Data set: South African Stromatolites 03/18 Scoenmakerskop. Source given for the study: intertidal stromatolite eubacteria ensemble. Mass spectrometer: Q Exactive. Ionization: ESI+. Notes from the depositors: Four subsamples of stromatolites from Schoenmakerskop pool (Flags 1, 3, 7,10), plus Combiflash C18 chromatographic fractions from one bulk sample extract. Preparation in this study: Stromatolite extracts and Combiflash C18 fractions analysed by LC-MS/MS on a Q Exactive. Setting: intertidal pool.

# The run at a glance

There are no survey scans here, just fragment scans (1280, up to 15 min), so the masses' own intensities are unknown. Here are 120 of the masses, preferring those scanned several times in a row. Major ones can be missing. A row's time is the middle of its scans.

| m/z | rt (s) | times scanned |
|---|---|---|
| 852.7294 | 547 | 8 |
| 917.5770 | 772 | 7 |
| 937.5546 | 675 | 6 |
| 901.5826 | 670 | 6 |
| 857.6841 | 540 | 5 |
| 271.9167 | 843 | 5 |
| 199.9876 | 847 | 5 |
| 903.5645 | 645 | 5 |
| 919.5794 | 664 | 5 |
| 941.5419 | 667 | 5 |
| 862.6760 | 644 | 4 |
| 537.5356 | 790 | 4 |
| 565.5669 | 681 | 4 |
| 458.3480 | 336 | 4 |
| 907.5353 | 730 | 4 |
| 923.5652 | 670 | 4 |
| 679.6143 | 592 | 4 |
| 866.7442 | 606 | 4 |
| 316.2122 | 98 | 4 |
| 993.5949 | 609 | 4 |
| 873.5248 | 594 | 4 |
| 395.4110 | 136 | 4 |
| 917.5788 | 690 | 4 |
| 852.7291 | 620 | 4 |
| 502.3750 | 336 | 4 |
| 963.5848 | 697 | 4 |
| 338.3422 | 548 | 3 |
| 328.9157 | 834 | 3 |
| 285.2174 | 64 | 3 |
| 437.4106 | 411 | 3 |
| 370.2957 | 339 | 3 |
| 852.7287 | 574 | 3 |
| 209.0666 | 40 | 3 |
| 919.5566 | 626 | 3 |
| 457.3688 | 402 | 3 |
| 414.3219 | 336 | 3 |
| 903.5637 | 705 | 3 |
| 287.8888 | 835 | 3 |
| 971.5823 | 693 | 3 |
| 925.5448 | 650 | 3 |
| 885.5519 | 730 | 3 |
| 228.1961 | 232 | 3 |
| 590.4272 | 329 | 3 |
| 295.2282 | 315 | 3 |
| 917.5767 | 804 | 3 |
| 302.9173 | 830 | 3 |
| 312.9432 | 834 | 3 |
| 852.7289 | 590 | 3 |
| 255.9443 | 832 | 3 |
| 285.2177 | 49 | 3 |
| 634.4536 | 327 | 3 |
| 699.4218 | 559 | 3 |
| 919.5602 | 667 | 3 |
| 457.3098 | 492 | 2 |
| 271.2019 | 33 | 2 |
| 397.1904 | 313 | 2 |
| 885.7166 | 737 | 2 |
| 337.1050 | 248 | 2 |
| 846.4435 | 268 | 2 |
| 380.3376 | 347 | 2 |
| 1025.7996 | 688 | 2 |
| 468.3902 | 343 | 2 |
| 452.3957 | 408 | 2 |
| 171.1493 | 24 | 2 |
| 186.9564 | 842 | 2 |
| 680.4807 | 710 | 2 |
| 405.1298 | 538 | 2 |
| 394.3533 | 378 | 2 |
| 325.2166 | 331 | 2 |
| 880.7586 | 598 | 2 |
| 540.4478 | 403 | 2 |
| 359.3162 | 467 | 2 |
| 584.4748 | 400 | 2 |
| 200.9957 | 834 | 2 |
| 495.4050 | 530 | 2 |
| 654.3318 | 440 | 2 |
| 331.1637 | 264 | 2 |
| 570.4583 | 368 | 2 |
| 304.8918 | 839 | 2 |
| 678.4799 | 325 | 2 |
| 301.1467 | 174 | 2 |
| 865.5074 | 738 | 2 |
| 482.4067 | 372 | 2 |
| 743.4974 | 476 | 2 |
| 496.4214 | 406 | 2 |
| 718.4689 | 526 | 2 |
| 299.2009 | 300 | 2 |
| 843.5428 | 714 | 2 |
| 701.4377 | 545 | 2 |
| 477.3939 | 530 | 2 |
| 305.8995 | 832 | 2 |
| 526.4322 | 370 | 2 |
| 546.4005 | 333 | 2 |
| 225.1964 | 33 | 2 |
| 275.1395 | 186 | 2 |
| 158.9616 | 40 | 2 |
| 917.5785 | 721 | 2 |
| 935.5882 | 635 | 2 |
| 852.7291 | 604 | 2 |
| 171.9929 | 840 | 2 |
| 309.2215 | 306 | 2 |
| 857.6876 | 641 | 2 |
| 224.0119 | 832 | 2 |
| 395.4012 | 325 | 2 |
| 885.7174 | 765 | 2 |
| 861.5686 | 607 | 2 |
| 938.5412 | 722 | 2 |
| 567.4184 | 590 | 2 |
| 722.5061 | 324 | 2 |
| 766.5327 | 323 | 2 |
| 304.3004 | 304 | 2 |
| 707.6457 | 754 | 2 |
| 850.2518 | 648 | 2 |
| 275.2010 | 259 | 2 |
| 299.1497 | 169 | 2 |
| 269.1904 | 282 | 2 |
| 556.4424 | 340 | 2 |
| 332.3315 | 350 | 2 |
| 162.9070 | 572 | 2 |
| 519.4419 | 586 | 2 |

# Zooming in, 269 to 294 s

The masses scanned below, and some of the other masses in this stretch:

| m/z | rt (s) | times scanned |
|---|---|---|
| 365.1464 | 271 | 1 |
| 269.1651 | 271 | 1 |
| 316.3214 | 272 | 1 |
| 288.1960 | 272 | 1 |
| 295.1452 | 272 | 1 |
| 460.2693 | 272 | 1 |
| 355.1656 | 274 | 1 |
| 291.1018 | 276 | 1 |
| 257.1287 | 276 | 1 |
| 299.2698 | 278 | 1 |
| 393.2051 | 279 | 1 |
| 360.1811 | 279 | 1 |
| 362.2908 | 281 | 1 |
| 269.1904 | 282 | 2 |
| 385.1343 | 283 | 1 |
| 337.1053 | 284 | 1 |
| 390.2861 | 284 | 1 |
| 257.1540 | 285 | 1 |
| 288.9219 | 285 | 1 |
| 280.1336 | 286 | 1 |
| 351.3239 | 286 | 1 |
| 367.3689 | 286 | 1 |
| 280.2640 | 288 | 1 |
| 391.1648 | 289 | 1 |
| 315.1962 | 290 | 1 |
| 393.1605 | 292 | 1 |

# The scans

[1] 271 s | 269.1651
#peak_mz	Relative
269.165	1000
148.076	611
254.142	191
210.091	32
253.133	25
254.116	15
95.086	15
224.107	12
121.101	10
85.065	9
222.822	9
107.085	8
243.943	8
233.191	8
Neutral formula C17H20N2O ([M+H]+); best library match Michler`s ketone, SMILES CN(C)c1ccc(C(=O)c2ccc(N(C)C)cc2)cc1. Isomers are not excluded.
Annotated peaks:
  269.165 precursor
  254.142 C16H18N2O+•
  253.133 C16H17N2O+ (CH4 lost)
  224.107 C15H14NO+ (C2H7N lost)
  210.091 C14H12NO+ (C3H9N lost)
  148.076 C9H10NO+ (C8H11N lost)

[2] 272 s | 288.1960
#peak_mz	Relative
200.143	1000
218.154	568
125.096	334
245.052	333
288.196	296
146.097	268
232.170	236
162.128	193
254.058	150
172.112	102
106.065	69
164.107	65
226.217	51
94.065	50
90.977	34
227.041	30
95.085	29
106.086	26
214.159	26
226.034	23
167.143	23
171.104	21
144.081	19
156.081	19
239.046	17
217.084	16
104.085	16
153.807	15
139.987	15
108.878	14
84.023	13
Ion formula C18H26NO2+; adduct and structure open. (p = 0.99).
Annotated peaks:
  288.196 precursor
  232.170 C15H22NO+ (C3H4O lost)
  218.154 C14H20NO+ (C4H6O lost)
  200.143 C14H18N+ (C4H8O2 lost)
  172.112 C12H14N+ (C6H12O2 lost)
  164.107 C10H14NO+ (C8H12O lost)
  162.128 C11H16N+ (C7H10O2 lost)
  146.097 C10H12N+ (C8H14O2 lost)
  125.096 C8H13O+ (C10H13NO lost)
  106.065 C7H8N+ (C11H18O2 lost)
  94.065 C6H8N+ (C12H18O2 lost)

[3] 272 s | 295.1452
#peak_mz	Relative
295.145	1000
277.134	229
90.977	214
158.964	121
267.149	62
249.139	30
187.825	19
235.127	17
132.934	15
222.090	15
Mass differences fit H2O to 277.134, CH2O2 to 249.139.

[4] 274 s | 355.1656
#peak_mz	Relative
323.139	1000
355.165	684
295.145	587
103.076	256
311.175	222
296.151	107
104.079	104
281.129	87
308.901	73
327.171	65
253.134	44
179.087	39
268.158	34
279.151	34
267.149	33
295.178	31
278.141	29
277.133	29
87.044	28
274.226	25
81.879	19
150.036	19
Likely formula C20H22N2O4 ([M+H]+, ion C20H23N2O4+). (p = 0.71).
Annotated peaks:
  355.165 precursor
  327.171 C19H23N2O3+ (CO lost)
  323.139 C19H19N2O3+ (CH4O lost)
  311.175 C19H23N2O2+ (CO2 lost)
  295.145 C18H19N2O2+ (C2H4O2 lost)
  281.129 C17H17N2O2+ (C3H6O2 lost)
  253.134 C16H17N2O+ (C4H6O3 lost)
  103.076 C5H11O2+

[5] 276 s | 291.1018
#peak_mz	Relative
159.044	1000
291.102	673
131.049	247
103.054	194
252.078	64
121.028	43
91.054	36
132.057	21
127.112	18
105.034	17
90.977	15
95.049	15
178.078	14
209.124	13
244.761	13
Ion formula C19H15O3+; adduct and structure open. (p = 1.00).
Annotated peaks:
  291.102 precursor
  159.044 C10H7O2+ (C9H8O lost)
  131.049 C9H7O+ (C10H8O2 lost)
  121.028 C7H5O2+ (C12H10O lost)
  103.054 C8H7+ (C11H8O3 lost)

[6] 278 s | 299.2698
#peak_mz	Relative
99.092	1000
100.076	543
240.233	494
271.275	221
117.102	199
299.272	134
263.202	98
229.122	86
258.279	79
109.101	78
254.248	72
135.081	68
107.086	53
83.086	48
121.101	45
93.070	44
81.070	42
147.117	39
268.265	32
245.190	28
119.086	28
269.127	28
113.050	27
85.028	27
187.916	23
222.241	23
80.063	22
Likely formula C17H34N2O2 ([M+H]+, ion C17H35N2O2+). (p = 0.92).
Ranked candidates for C17H34N2O2 [M+H]+:
  CCCCCCCCCCCC(=O)NCCCN(C)C=O (in silico) (8%)
  CCCCCCCCCCCC(=O)NCCCCNC=O (in silico) (3%)
  something else (89%)
Annotated peaks:
  299.272 precursor
  271.275 C16H35N2O+ (CO lost)
  254.248 C16H32NO+ (CH3NO lost)
  240.233 C15H30NO+ (C2H5NO lost)
  135.081 C9H11O+
  121.101 C9H13+
  117.102 C5H13N2O+ (C12H22O lost)
  109.101 C8H13+ (C9H22N2O2 lost)
  107.086 C8H11+
  100.076 C5H10NO+ (C12H25NO lost)
  99.092 C5H11N2+
  93.070 C7H9+
  83.086 C6H11+
  81.070 C6H9+

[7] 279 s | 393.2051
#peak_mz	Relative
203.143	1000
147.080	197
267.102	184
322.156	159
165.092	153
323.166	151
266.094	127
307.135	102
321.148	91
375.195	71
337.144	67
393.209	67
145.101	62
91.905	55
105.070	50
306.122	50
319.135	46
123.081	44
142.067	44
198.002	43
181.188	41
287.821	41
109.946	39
Candidate ion formulas, none certain: C25H29O4+ 0.77. Assuming C25H29O4+: fragment formulas: 375.195 C25H27O3+, 337.144 C21H21O4+, 323.166 C21H23O3+, 321.148 C21H21O3+, 267.102 C17H15O3+, 203.143 C14H19O+, 165.092 C10H13O2+, 147.080 C10H11O+, 145.101 C11H13+, 123.081 C8H11O+, 105.070 C8H9+.

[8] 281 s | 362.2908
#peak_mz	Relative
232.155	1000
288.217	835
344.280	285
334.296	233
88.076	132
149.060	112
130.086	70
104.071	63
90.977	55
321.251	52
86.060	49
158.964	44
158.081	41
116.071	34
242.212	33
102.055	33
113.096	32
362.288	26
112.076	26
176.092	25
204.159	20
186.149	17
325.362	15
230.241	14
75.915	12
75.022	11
Likely formula C19H39NO5 ([M+H]+, ion C19H40NO5+). (p = 0.96).
Annotated peaks:
  362.288 precursor
  344.280 C19H38NO4+ (H2O lost)
  334.296 C18H40NO4+ (CO lost)
  288.217 C15H30NO4+ (C4H10O lost)
  232.155 C11H22NO4+ (C8H18O lost)
  158.081 C7H12NO3+
  149.060 C9H9O2+
  130.086 C6H12NO2+
  104.071 C4H10NO2+
  88.076 C4H10NO+
  86.060 C4H8NO+

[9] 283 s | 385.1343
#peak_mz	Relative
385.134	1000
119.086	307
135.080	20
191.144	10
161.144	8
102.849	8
Candidate ion formulas, none certain: C14H25O12+ 0.84. If right, neutral C14H24O12, [M+H]+. Assuming C14H25O12+: assigned ions: 135.080 C9H11O+, 119.086 C9H11+.

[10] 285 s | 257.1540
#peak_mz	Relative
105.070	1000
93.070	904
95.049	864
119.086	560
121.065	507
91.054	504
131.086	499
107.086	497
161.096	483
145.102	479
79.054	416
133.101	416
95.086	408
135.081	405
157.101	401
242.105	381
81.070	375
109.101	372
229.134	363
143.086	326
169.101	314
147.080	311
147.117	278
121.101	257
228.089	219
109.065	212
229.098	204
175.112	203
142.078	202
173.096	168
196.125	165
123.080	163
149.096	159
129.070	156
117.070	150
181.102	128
Ion formula C17H21O2+; adduct and structure open. (p = 0.95).
Annotated peaks:
  196.125 C15H16+•
  181.102 C14H13+ (C3H8O2 lost)
  175.112 C12H15O+ (C5H6O lost)
  173.096 C12H13O+ (C5H8O lost)
  169.101 C13H13+ (C4H8O2 lost)
  161.096 C11H13O+ (C6H8O lost)
  157.101 C12H13+ (C5H8O2 lost)
  149.096 C10H13O+ (C7H8O lost)
  147.117 C11H15+ (C6H6O2 lost)
  147.080 C10H11O+ (C7H10O lost)
  145.102 C11H13+ (C6H8O2 lost)
  143.086 C11H11+ (C6H10O2 lost)
  142.078 C11H10+•
  135.081 C9H11O+ (C8H10O lost)
  133.101 C10H13+ (C7H8O2 lost)
  131.086 C10H11+ (C7H10O2 lost)
  129.070 C10H9+ (C7H12O2 lost)
  123.080 C8H11O+ (C9H10O lost)
  121.101 C9H13+ (C8H8O2 lost)
  121.065 C8H9O+ (C9H12O lost)
  119.086 C9H11+ (C8H10O2 lost)
  117.070 C9H9+ (C8H12O2 lost)
  109.101 C8H13+ (C9H8O2 lost)
  109.065 C7H9O+ (C10H12O lost)
  107.086 C8H11+ (C9H10O2 lost)
  105.070 C8H9+ (C9H12O2 lost)
  95.086 C7H11+ (C10H10O2 lost)
  95.049 C6H7O+ (C11H14O lost)
  93.070 C7H9+ (C10H12O2 lost)
  91.054 C7H7+ (C10H14O2 lost)
  81.070 C6H9+ (C11H12O2 lost)
  79.054 C6H7+ (C11H14O2 lost)

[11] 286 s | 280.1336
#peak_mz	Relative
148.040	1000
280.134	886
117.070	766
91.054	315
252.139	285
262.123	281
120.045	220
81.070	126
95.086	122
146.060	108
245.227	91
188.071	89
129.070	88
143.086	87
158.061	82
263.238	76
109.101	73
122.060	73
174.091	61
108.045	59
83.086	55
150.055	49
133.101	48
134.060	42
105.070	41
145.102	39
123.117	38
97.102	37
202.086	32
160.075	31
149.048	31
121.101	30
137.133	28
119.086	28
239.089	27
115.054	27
Ion formula C18H18NO2+; adduct and structure open. (p = 0.98).
Annotated peaks:
  280.134 precursor
  262.123 C18H16NO+ (H2O lost)
  252.139 C17H18NO+ (CO lost)
  188.071 C11H10NO2+ (C7H8 lost)
  174.091 C11H12NO+ (C7H6O lost)
  158.061 C10H8NO+ (C8H10O lost)
  150.055 C8H8NO2+ (C10H10 lost)
  148.040 C8H6NO2+ (C10H12 lost)
  146.060 C9H8NO+ (C9H10O lost)
  143.086 C11H11+ (C7H7NO2 lost)
  134.060 C8H8NO+ (C10H10O lost)
  133.101 C10H13+ (C8H5NO2 lost)
  129.070 C10H9+ (C8H9NO2 lost)
  122.060 C7H8NO+ (C11H10O lost)
  120.045 C7H6NO+ (C11H12O lost)
  117.070 C9H9+ (C9H9NO2 lost)
  109.101 C8H13+ (C10H5NO2 lost)
  108.045 C6H6NO+ (C12H12O lost)
  105.070 C8H9+ (C10H9NO2 lost)
  95.086 C7H11+ (C11H7NO2 lost)
  91.054 C7H7+ (C11H11NO2 lost)
  83.086 C6H11+ (C12H7NO2 lost)
  81.070 C6H9+ (C12H9NO2 lost)

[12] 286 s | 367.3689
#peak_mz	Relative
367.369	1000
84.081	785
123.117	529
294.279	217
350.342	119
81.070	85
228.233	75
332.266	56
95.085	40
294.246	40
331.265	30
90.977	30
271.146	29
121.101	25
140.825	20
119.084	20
[M+H]+ of C23H46N2O; a weak lead is N-(2,2,6,6-tetramethylpiperidin-4-yl)tetradecanamide, CCCCCCCCCCCCCC(=O)NC1CC(C)(C)NC(C)(C)C1 or something close to it. (p = 0.56).
Annotated peaks:
  367.369 precursor
  350.342 C23H44NO+ (NH3 lost)
  294.279 C19H36NO+ (C4H11N lost)
  228.233 C14H30NO+ (C9H17N lost)
  123.117 C9H15+
  95.085 C7H11+
  84.081 C5H10N+
  81.070 C6H9+

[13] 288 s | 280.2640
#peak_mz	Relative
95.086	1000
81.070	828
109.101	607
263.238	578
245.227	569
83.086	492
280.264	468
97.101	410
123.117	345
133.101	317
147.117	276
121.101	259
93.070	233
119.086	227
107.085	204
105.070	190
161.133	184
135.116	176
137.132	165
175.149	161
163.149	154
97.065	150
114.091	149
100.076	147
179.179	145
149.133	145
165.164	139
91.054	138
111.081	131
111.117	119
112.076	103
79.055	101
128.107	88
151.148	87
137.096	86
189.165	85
Likely the lipid FA 18:2 amide (C18H33NO, [M+H]+). (p = 0.79).
Annotated peaks:
  280.264 precursor
  263.238 C18H31O+ (NH3 lost)
  245.227 C18H29+ (H2O + NH3 lost)
  179.179 C13H23+ (C5H11NO lost)
  165.164 C12H21+ (C6H13NO lost)
  163.149 C12H19+ (C6H15NO lost)
  151.148 C11H19+ (C7H15NO lost)
  149.133 C11H17+ (C7H17NO lost)
  147.117 C11H15+
  137.132 C10H17+ (C8H17NO lost)
  137.096 C9H13O+ (C9H21N lost)
  135.116 C10H15+ (C8H19NO lost)
  133.101 C10H13+
  128.107 C7H14NO+ (C11H20 lost)
  123.117 C9H15+ (C9H19NO lost)
  121.101 C9H13+ (C9H21NO lost)
  119.086 C9H11+
  114.091 C6H12NO+ (C12H22 lost)
  112.076 C6H10NO+ (C12H24 lost)
  111.117 C8H15+ (C10H19NO lost)
  111.081 C7H11O+ (C11H23N lost)
  109.101 C8H13+ (C10H21NO lost)
  107.085 C8H11+ (C10H23NO lost)
  105.070 C8H9+
  100.076 C5H10NO+ (C13H24 lost)
  97.101 C7H13+ (C11H21NO lost)
  97.065 C6H9O+ (C12H25N lost)
  95.086 C7H11+ (C11H23NO lost)
  93.070 C7H9+ (C11H25NO lost)
  91.054 C7H7+
  83.086 C6H11+ (C12H23NO lost)
  81.070 C6H9+ (C12H25NO lost)
  79.055 C6H7+

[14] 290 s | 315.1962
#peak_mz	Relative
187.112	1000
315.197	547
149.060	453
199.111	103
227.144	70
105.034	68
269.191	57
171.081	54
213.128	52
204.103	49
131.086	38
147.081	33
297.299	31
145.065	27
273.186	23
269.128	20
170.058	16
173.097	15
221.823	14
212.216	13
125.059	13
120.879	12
Tentative: 1,4a-dimethyl-9-oxo-7-propan-2-yl-3,4,10,10a-tetrahydro-2H-phenanthrene-1-carboxylic acid (C20H26O3, [M+H]+), c1(C(C)C)ccc2c(c1)C(=O)CC1C(C)(C(=O)O)CCCC21C, or a close isomer.
Annotated peaks:
  315.197 precursor
  269.191 C19H25O+ (CH2O2 lost)
  227.144 C16H19O+ (C4H8O2 lost)
  213.128 C15H17O+ (C5H10O2 lost)
  199.111 C14H15O+ (C6H12O2 lost)
  187.112 C13H15O+ (C7H12O2 lost)
  173.097 C12H13O+ (C8H14O2 lost)
  171.081 C12H11O+ (C8H16O2 lost)
  147.081 C10H11O+ (C10H16O2 lost)
  145.065 C10H9O+ (C10H18O2 lost)
  131.086 C10H11+ (C10H16O3 lost)

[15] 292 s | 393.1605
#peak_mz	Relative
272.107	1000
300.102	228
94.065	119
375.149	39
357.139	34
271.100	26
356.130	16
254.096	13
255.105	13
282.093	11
Best ion formula, uncertain: C26H21N2O2+. (p = 0.83).
Ranked candidates for C26H20N2O2 [M+H]+:
  N-phenyl-2-[2-(phenylcarbamoyl)phenyl]benzamide, O=C(Nc1ccccc1)c1ccccc1-c1ccccc1C(=O)Nc1ccccc1 (7%)
  O=C(NC(c1c(O)ccc2ccccc12)c1c[nH]c2ccccc12)c1ccccc1 (3%)
  something else (90%)
Annotated peaks:
  300.102 C20H14NO2+ (C6H7N lost)
  272.107 C19H14NO+ (C7H7NO lost)
  94.065 C6H8N+

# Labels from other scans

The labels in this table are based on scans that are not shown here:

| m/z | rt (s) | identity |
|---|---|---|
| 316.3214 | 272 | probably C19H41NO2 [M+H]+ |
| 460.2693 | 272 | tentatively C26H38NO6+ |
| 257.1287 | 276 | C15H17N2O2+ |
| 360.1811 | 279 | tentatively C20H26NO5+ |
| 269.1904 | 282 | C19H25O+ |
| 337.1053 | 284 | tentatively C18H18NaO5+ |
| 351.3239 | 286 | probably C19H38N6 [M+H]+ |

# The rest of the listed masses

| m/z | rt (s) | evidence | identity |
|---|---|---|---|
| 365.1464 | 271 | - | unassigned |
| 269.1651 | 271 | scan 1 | putatively Michler`s ketone, C17H20N2O [M+H]+, usually a lab contaminant |
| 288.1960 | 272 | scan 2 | C18H26NO2+ |
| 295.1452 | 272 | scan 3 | unassigned |
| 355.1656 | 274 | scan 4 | probably C20H22N2O4 [M+H]+ |
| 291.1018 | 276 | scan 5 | C19H15O3+ |
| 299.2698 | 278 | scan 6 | probably C17H34N2O2 [M+H]+ |
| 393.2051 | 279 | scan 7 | unassigned |
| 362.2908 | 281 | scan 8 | probably C19H39NO5 [M+H]+ |
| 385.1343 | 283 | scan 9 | unassigned |
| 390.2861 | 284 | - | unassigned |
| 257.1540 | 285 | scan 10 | C17H21O2+ |
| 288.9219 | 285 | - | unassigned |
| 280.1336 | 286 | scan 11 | C18H18NO2+ |
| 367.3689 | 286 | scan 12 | tentatively N-(2,2,6,6-tetramethylpiperidin-4-yl)tetradecanamide or an isomer, C23H46N2O [M+H]+ |
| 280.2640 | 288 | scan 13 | likely FA 18:2 amide, C18H33NO [M+H]+ |
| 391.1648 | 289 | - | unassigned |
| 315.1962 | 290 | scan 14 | tentatively 1,4a-dimethyl-9-oxo-7-propan-2-yl-3,4,10,10a-tetrahydro-2H-phenanthrene-1-carboxylic acid or an isomer, C20H26O3 [M+H]+ |
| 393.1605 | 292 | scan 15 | tentatively C26H21N2O2+ |